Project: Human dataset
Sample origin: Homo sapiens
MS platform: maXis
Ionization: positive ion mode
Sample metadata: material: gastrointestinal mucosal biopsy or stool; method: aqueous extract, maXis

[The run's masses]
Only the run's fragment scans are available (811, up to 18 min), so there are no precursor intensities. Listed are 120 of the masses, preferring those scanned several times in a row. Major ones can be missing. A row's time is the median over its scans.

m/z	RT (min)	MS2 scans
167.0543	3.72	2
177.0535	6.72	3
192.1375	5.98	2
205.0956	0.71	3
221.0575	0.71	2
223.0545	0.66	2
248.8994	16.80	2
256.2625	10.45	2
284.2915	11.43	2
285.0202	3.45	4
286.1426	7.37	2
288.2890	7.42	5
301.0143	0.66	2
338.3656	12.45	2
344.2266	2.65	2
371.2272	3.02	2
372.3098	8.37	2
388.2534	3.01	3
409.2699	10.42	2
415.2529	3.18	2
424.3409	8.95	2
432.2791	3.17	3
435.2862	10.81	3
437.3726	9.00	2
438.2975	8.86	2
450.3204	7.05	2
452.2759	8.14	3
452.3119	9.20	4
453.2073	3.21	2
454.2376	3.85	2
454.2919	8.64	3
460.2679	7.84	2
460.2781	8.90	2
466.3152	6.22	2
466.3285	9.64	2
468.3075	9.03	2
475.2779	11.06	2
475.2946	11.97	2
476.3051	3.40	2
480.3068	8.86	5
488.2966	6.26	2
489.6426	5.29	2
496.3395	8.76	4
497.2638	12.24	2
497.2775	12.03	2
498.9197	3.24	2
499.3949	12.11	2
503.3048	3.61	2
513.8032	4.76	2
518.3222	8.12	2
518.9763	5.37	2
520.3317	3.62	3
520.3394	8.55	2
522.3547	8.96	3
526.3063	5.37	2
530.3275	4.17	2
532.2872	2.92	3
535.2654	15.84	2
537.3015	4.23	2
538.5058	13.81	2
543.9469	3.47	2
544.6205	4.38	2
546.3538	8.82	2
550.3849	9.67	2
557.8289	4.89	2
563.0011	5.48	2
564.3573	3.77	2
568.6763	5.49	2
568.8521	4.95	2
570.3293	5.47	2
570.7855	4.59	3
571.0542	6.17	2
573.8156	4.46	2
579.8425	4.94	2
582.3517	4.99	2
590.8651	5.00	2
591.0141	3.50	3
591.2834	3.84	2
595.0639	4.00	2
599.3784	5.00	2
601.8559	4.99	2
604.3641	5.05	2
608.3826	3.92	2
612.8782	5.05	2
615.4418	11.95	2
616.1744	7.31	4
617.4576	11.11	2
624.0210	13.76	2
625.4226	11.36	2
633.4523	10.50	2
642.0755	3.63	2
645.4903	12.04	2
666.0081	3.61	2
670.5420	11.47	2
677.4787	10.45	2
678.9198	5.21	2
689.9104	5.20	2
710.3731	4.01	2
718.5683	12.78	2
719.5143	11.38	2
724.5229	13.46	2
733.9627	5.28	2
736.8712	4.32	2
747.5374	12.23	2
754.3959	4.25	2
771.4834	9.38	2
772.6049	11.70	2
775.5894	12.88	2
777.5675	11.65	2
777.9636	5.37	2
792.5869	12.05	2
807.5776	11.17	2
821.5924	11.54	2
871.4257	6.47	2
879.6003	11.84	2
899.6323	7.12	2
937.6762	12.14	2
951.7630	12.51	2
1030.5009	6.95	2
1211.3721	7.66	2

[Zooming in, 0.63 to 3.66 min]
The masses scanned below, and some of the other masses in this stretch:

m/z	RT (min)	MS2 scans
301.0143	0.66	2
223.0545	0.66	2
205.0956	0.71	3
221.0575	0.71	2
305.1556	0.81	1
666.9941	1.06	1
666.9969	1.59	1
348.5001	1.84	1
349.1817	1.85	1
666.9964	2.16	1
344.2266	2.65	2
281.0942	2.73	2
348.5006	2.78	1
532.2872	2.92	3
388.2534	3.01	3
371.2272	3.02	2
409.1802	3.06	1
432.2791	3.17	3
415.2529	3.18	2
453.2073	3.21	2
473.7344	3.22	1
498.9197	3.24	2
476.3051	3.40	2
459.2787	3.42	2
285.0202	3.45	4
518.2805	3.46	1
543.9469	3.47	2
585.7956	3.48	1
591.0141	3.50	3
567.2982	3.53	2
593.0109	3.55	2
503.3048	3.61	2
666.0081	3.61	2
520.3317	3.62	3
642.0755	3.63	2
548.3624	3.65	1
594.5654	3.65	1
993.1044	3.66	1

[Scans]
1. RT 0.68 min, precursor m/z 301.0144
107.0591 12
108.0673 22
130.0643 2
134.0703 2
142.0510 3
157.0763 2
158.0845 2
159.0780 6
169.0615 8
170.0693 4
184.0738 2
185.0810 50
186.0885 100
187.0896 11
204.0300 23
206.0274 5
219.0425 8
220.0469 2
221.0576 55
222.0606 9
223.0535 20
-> Mass differences fit SO3 to 221.0576. Formula candidates: C10H10ClN4O3S+, score 0.11.

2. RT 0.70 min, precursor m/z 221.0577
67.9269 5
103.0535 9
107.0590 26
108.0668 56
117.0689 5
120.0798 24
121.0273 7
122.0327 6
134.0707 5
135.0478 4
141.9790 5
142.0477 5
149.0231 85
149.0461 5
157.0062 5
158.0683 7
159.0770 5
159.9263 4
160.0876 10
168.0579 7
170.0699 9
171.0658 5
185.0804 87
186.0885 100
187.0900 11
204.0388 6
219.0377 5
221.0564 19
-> Ion C10H10ClN4+, likely [M+H]+ of C10H9ClN4; structure open.
Candidates for C10H9ClN4 [M+H]+, with the chance of each: 4-N-(6-chloropyridazin-3-yl)benzene-1,4-diamine, Nc1ccc(Nc2ccc(Cl)nn2)cc1, p=0.22; other, p=0.78
Peak formulas, by exact mass: 103.0535 = C8H7+; 107.0590 = C6H7N2+; 120.0798 = C8H10N+; 134.0707 = C7H8N3+; 170.0699 = C10H8N3+; 171.0658 = C9H7N4+; 185.0804 = C10H9N4+; 221.0564 = C10H10ClN4+ precursor

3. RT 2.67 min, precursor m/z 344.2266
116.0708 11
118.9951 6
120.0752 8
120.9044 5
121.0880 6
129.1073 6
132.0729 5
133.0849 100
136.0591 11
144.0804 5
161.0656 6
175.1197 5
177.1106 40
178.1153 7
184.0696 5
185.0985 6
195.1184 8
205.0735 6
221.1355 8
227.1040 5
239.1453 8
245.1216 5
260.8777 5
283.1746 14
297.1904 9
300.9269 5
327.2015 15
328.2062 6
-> [M+NH4]+ of C14H30O8; best candidate, uncertain: heptaethylene glycol, OCCOCCOCCOCCOCCOCCOCCO.
Candidates for C14H30O8 [M+NH4]+, with the chance of each: heptaethylene glycol, OCCOCCOCCOCCOCCOCCOCCO, p=0.58; other, p=0.42
Peak formulas, by exact mass: 133.0849 = C6H13O3+; 177.1106 = C8H17O4+; 239.1453 = C10H23O6+; 283.1746 = C12H27O7+; 297.1904 = C13H29O7+; 327.2015 = C14H31O8+

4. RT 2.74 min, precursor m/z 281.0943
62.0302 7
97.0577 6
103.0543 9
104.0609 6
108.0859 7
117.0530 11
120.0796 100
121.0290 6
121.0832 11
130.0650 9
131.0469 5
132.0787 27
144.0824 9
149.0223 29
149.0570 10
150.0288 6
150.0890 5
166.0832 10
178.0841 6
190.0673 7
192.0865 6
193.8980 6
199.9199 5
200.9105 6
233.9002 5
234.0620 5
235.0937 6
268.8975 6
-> Tentative composition C11H18N2NaO3S+. This ion alone may not settle the call.
Peak formulas, by exact mass: 103.0543 = C8H7+; 117.0530 = C5H9O3+; 120.0796 = C8H10N+; 130.0650 = C9H8N+; 144.0824 = C7H14NS+; 149.0223 = C8H5O3+; 149.0570 = C7H10NaO2+; 166.0832 = C7H13NNaO2+; 190.0673 = C11H12NS+

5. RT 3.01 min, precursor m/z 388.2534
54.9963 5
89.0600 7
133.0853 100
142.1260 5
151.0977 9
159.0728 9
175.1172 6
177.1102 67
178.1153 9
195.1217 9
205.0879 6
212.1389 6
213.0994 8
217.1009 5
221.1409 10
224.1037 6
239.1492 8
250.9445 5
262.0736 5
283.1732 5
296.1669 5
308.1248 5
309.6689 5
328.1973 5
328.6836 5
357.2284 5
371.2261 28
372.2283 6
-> [M+NH4]+ of C16H34O9; probably Octaethylene glycol, OCCOCCOCCOCCOCCOCCOCCOCCO or a near isomer.
Candidates for C16H34O9 [M+NH4]+, with the chance of each: Octaethylene glycol, OCCOCCOCCOCCOCCOCCOCCOCCO, p=0.47; other, p=0.53
Peak formulas, by exact mass: 89.0600 = C4H9O2+; 133.0853 = C6H13O3+; 177.1102 = C8H17O4+; 195.1217 = C8H19O5+; 283.1732 = C12H27O7+; 371.2261 = C16H35O9+

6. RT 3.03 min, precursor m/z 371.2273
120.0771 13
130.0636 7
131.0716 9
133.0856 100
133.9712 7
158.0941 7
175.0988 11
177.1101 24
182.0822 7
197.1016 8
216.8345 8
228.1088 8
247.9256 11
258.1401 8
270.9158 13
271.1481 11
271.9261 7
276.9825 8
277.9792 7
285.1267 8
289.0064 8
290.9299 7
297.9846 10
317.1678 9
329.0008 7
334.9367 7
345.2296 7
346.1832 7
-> Appears at about the same time as scan 5, and the two masses fit one molecule, C16H34O9, as [M+NH4]+ there and [M+H]+ here. The ion is then C16H35O9+.
Peak formulas, by exact mass: 133.0856 = C6H13O3+; 177.1101 = C8H17O4+; 197.1016 = C7H17O6+

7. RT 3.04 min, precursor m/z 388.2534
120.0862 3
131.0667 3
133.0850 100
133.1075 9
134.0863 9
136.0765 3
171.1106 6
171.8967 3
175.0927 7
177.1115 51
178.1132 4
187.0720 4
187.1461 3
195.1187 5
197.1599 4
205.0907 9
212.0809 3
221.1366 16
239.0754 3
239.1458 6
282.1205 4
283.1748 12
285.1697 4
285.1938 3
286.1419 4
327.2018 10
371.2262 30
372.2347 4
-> Likely Octaethylene glycol, OCCOCCOCCOCCOCCOCCOCCOCCO (C16H34O9, [M+NH4]+). Class: Organooxygen compounds.
Candidates for C16H34O9 [M+NH4]+, with the chance of each: Octaethylene glycol, OCCOCCOCCOCCOCCOCCOCCOCCO, p=0.87; other, p=0.13
Peak formulas, by exact mass: 133.0850 = C6H13O3+ (piece *CCOCCOCCO); 177.1115 = C8H17O4+ (piece *CCOCCOCCOCCO); 239.1458 = C10H23O6+ (piece *OCCOCCOCCOCCOCCO); 283.1748 = C12H27O7+ (piece *OCCOCCOCCOCCOCCOCCO); 285.1697 = C15H25O5+; 371.2262 = C16H35O9+

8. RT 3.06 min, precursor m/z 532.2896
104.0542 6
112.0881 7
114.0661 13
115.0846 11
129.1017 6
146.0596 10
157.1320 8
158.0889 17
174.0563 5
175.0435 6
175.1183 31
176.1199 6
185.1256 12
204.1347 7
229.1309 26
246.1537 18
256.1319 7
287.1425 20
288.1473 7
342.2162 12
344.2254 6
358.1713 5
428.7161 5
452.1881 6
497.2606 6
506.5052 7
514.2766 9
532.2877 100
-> Tentative composition C22H42N7O6S+.
Peak formulas, by exact mass: 114.0661 = C4H8N3O+; 129.1017 = C6H13N2O+; 146.0596 = C9H8NO+; 157.1320 = C8H17N2O+; 174.0563 = C7H12NO2S+; 175.1183 = C6H15N4O2+; 229.1309 = C14H17N2O+; 246.1537 = C9H20N5O3+; 514.2766 = C22H40N7O5S+; 532.2877 = C22H42N7O6S+ precursor

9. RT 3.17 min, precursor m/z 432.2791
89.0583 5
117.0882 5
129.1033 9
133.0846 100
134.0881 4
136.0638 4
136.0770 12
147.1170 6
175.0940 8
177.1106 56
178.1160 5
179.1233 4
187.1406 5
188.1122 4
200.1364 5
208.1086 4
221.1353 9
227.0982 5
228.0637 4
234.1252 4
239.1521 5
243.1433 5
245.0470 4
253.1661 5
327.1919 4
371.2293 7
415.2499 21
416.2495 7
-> Likely Nonaethylene glycol, OCCOCCOCCOCCOCCOCCOCCOCCOCCO (C18H38O10, [M+NH4]+). Class: Organooxygen compounds.
Candidates for C18H38O10 [M+NH4]+, with the chance of each: Nonaethylene glycol, OCCOCCOCCOCCOCCOCCOCCOCCOCCO, p=0.73; other, p=0.27
Peak formulas, by exact mass: 89.0583 = C4H9O2+ (piece *CCOCCO); 133.0846 = C6H13O3+ (piece *CCOCCOCCO); 147.1170 = C11H15+; 175.0940 = C8H15O4+; 177.1106 = C8H17O4+ (piece *CCOCCOCCOCCO); 221.1353 = C10H21O5+ (piece *CCOCCOCCOCCOCCO); 415.2499 = C18H39O10+; 416.2495 = C17H38NO10+

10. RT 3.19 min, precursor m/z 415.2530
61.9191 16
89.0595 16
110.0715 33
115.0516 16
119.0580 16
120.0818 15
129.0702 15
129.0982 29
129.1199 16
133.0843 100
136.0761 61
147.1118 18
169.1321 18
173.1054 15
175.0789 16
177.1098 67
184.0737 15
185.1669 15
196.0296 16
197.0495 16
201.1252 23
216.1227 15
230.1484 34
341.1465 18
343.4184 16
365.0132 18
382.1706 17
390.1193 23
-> Comes out with scan 9, and the two masses fit one molecule, C18H38O10, as [M+NH4]+ there and [M+H]+ here. Going by this scan only: By mass alone: 129.0702 C10H9+, 89.0595 C4H9O2+.

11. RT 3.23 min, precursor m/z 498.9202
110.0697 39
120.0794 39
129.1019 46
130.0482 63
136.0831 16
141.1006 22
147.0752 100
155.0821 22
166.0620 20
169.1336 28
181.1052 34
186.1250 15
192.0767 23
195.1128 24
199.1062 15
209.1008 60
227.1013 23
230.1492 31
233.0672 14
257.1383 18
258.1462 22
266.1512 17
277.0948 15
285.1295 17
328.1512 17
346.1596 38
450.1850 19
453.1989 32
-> By mass alone: 169.1336 C9H17N2O+.

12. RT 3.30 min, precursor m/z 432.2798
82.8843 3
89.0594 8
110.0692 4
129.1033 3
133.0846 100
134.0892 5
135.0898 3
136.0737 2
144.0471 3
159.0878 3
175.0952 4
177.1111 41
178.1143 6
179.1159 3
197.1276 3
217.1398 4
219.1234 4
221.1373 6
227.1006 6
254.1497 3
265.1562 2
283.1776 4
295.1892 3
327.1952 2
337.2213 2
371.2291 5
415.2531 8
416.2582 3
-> Likely Nonaethylene glycol, OCCOCCOCCOCCOCCOCCOCCOCCOCCO (C18H38O10, [M+NH4]+). Class: Organooxygen compounds.
Candidates for C18H38O10 [M+NH4]+, with the chance of each: Nonaethylene glycol, OCCOCCOCCOCCOCCOCCOCCOCCOCCO, p=0.75; other, p=0.25
Peak formulas, by exact mass: 89.0594 = C4H9O2+ (piece *CCOCCO); 133.0846 = C6H13O3+ (piece *CCOCCOCCO); 175.0952 = C8H15O4+; 177.1111 = C8H17O4+ (piece *CCOCCOCCOCCO); 221.1373 = C10H21O5+ (piece *CCOCCOCCOCCOCCO); 415.2531 = C18H39O10+

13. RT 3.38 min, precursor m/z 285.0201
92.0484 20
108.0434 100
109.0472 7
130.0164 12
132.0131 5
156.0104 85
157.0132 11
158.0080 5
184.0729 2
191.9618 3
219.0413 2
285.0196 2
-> Likely Sulfachloropyridazine, Nc1ccc(S(=O)(=O)Nc2ccc(Cl)nn2)cc1 (C10H9ClN4O2S, [M+H]+). Class: Benzene and substituted derivatives.
Candidates for C10H9ClN4O2S [M+H]+, with the chance of each: Sulfachloropyridazine, Nc1ccc(S(=O)(=O)Nc2ccc(Cl)nn2)cc1, p=0.78; Sulfaclozine, Nc1ccc(S(=O)(=O)Nc2cncc(Cl)n2)cc1, p=0.04; other, p=0.18
Peak formulas, by exact mass: 92.0484 = C6H6N+ (piece *c1ccc(N)cc1); 108.0434 = C6H6NO+; 130.0164 = C4H5ClN3+ (piece *Nc1ccc(Cl)nn1); 156.0104 = C6H6NO2S+ (piece *S(=O)(=O)c1ccc(N)cc1); 285.0196 = C10H10ClN4O2S+ precursor

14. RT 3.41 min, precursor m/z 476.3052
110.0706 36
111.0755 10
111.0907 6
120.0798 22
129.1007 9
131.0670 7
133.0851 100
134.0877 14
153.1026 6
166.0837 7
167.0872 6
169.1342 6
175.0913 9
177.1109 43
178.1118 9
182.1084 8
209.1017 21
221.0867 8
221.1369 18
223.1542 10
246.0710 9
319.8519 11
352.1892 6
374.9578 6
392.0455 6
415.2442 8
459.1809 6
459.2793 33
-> Tentative composition C20H46NO11+.
Peak formulas, by exact mass: 133.0851 = C6H13O3+; 166.0837 = C9H12NO2+; 177.1109 = C8H17O4+; 209.1017 = C8H17O6+; 221.1369 = C10H21O5+; 459.2793 = C20H43O11+

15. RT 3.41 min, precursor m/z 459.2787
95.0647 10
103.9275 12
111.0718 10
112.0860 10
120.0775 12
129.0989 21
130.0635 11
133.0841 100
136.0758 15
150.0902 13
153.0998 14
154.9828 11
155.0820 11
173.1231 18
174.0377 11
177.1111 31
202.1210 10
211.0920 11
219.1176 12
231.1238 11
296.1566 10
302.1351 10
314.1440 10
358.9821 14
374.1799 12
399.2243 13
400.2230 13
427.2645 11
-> Ion formula C20H43O11+; adduct and structure open. This scan alone may not settle the call.

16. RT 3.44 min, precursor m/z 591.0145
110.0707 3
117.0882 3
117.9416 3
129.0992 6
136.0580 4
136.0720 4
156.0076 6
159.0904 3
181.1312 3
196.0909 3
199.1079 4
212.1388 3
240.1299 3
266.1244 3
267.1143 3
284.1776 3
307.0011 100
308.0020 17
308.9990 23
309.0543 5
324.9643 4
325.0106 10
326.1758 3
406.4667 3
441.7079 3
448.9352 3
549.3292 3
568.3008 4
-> Elutes with scan 13, and the two masses fit one molecule, C10H9ClN4O2S, as [M+H]+ there and [2M+Na]+ here. So this ion is probably C20H18Cl2N8NaO4S2+.

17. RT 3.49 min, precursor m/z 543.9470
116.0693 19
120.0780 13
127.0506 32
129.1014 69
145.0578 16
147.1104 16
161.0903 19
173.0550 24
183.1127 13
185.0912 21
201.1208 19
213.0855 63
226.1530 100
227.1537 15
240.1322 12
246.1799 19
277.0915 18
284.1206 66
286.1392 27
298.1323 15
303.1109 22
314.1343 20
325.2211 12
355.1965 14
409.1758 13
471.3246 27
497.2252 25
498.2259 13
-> By mass alone: 161.0903 C6H13N2O3+, 147.1104 C6H15N2O2+, 116.0693 C5H10NO2+.

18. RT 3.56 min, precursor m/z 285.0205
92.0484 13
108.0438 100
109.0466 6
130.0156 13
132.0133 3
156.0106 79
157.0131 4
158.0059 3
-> Likely Sulfachloropyridazine, Nc1ccc(S(=O)(=O)Nc2ccc(Cl)nn2)cc1 (C10H9ClN4O2S, [M+H]+). Class: Benzene and substituted derivatives.
Candidates for C10H9ClN4O2S [M+H]+, with the chance of each: Sulfachloropyridazine, Nc1ccc(S(=O)(=O)Nc2ccc(Cl)nn2)cc1, p=0.78; Sulfaclozine, Nc1ccc(S(=O)(=O)Nc2cncc(Cl)n2)cc1, p=0.04; other, p=0.18
Peak formulas, by exact mass: 92.0484 = C6H6N+ (piece *c1ccc(N)cc1); 108.0438 = C6H6NO+; 130.0156 = C4H5ClN3+ (piece *Nc1ccc(Cl)nn1); 156.0106 = C6H6NO2S+ (piece *S(=O)(=O)c1ccc(N)cc1)

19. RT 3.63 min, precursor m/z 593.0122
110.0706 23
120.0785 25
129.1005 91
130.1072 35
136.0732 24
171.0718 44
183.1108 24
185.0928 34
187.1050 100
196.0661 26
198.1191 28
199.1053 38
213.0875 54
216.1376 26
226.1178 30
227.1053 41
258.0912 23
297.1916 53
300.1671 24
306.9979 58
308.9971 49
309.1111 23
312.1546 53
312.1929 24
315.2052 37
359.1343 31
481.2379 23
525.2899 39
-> Tentative composition C20H18Cl2N8NaO4S2+. The selected precursor is its M+2 isotope peak.

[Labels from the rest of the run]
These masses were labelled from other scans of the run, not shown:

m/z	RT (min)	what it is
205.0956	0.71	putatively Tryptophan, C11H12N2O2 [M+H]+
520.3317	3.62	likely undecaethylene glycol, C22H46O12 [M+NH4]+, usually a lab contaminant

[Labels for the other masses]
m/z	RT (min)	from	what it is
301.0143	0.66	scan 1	unknown
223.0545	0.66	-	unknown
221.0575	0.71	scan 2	probably C10H9ClN4 [M+H]+
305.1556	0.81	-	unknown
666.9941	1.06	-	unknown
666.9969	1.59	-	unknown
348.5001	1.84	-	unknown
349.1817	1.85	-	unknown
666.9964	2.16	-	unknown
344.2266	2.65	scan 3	tentatively heptaethylene glycol, C14H30O8 [M+NH4]+, usually a lab contaminant
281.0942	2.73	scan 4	tentatively C11H18N2NaO3S+
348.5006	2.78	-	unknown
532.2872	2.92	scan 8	tentatively C22H42N7O6S+
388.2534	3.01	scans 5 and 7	likely Octaethylene glycol or an isomer, C16H34O9 [M+NH4]+, usually a lab contaminant
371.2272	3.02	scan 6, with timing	probably [M+H]+ of the molecule that gives 388.2534 (likely Octaethylene glycol or an isomer), usually a lab contaminant
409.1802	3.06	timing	probably [M+K]+ of the molecule that gives 388.2534 (likely Octaethylene glycol or an isomer), usually a lab contaminant
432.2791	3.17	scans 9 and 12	likely Nonaethylene glycol, C18H38O10 [M+NH4]+, usually a lab contaminant
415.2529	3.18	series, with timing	probably [M+H]+ of the molecule that gives 432.2791 (likely Nonaethylene glycol), usually a lab contaminant
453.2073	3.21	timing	probably [M+K]+ of the molecule that gives 432.2791 (likely Nonaethylene glycol), usually a lab contaminant
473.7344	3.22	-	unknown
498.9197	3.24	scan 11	unknown
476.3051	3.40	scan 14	tentatively C20H46NO11+, in a PEG-type series, so probably a contaminant
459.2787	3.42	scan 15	probably C20H43O11+, in a PEG-type series, so probably a contaminant
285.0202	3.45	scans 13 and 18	likely Sulfachloropyridazine, C10H9ClN4O2S [M+H]+, often an added standard
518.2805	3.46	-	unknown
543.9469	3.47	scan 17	unknown
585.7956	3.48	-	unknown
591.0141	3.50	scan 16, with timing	probably [2M+Na]+ of the molecule that gives 285.0202 (likely Sulfachloropyridazine), often an added standard
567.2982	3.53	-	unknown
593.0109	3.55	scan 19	perhaps an isotope peak of C20H18Cl2N8NaO4S2+
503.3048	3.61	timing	probably [M+H]+ of the molecule that gives 520.3317 (likely undecaethylene glycol), usually a lab contaminant
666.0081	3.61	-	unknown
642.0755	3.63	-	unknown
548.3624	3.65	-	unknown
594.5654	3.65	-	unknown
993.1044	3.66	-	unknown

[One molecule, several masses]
- At 3.01 min, 3 masses probably come from one molecule, likely Octaethylene glycol or an isomer (C16H34O9), usually a lab contaminant: 388.2534 [M+NH4]+, 371.2272 [M+H]+ and 409.1802 [M+K]+.
- At 3.17 min, 3 masses probably come from one molecule, likely Nonaethylene glycol (C18H38O10), usually a lab contaminant: 432.2791 [M+NH4]+, 415.2529 [M+H]+ and 453.2073 [M+K]+.
- At 3.45 min, 2 masses probably come from one molecule, likely Sulfachloropyridazine (C10H9ClN4O2S), often an added standard: 285.0202 [M+H]+ and 591.0141 [2M+Na]+.
- At 3.62 min, 2 masses probably come from one molecule, likely undecaethylene glycol (C22H46O12), usually a lab contaminant: 520.3317 [M+NH4]+ and 503.3048 [M+H]+.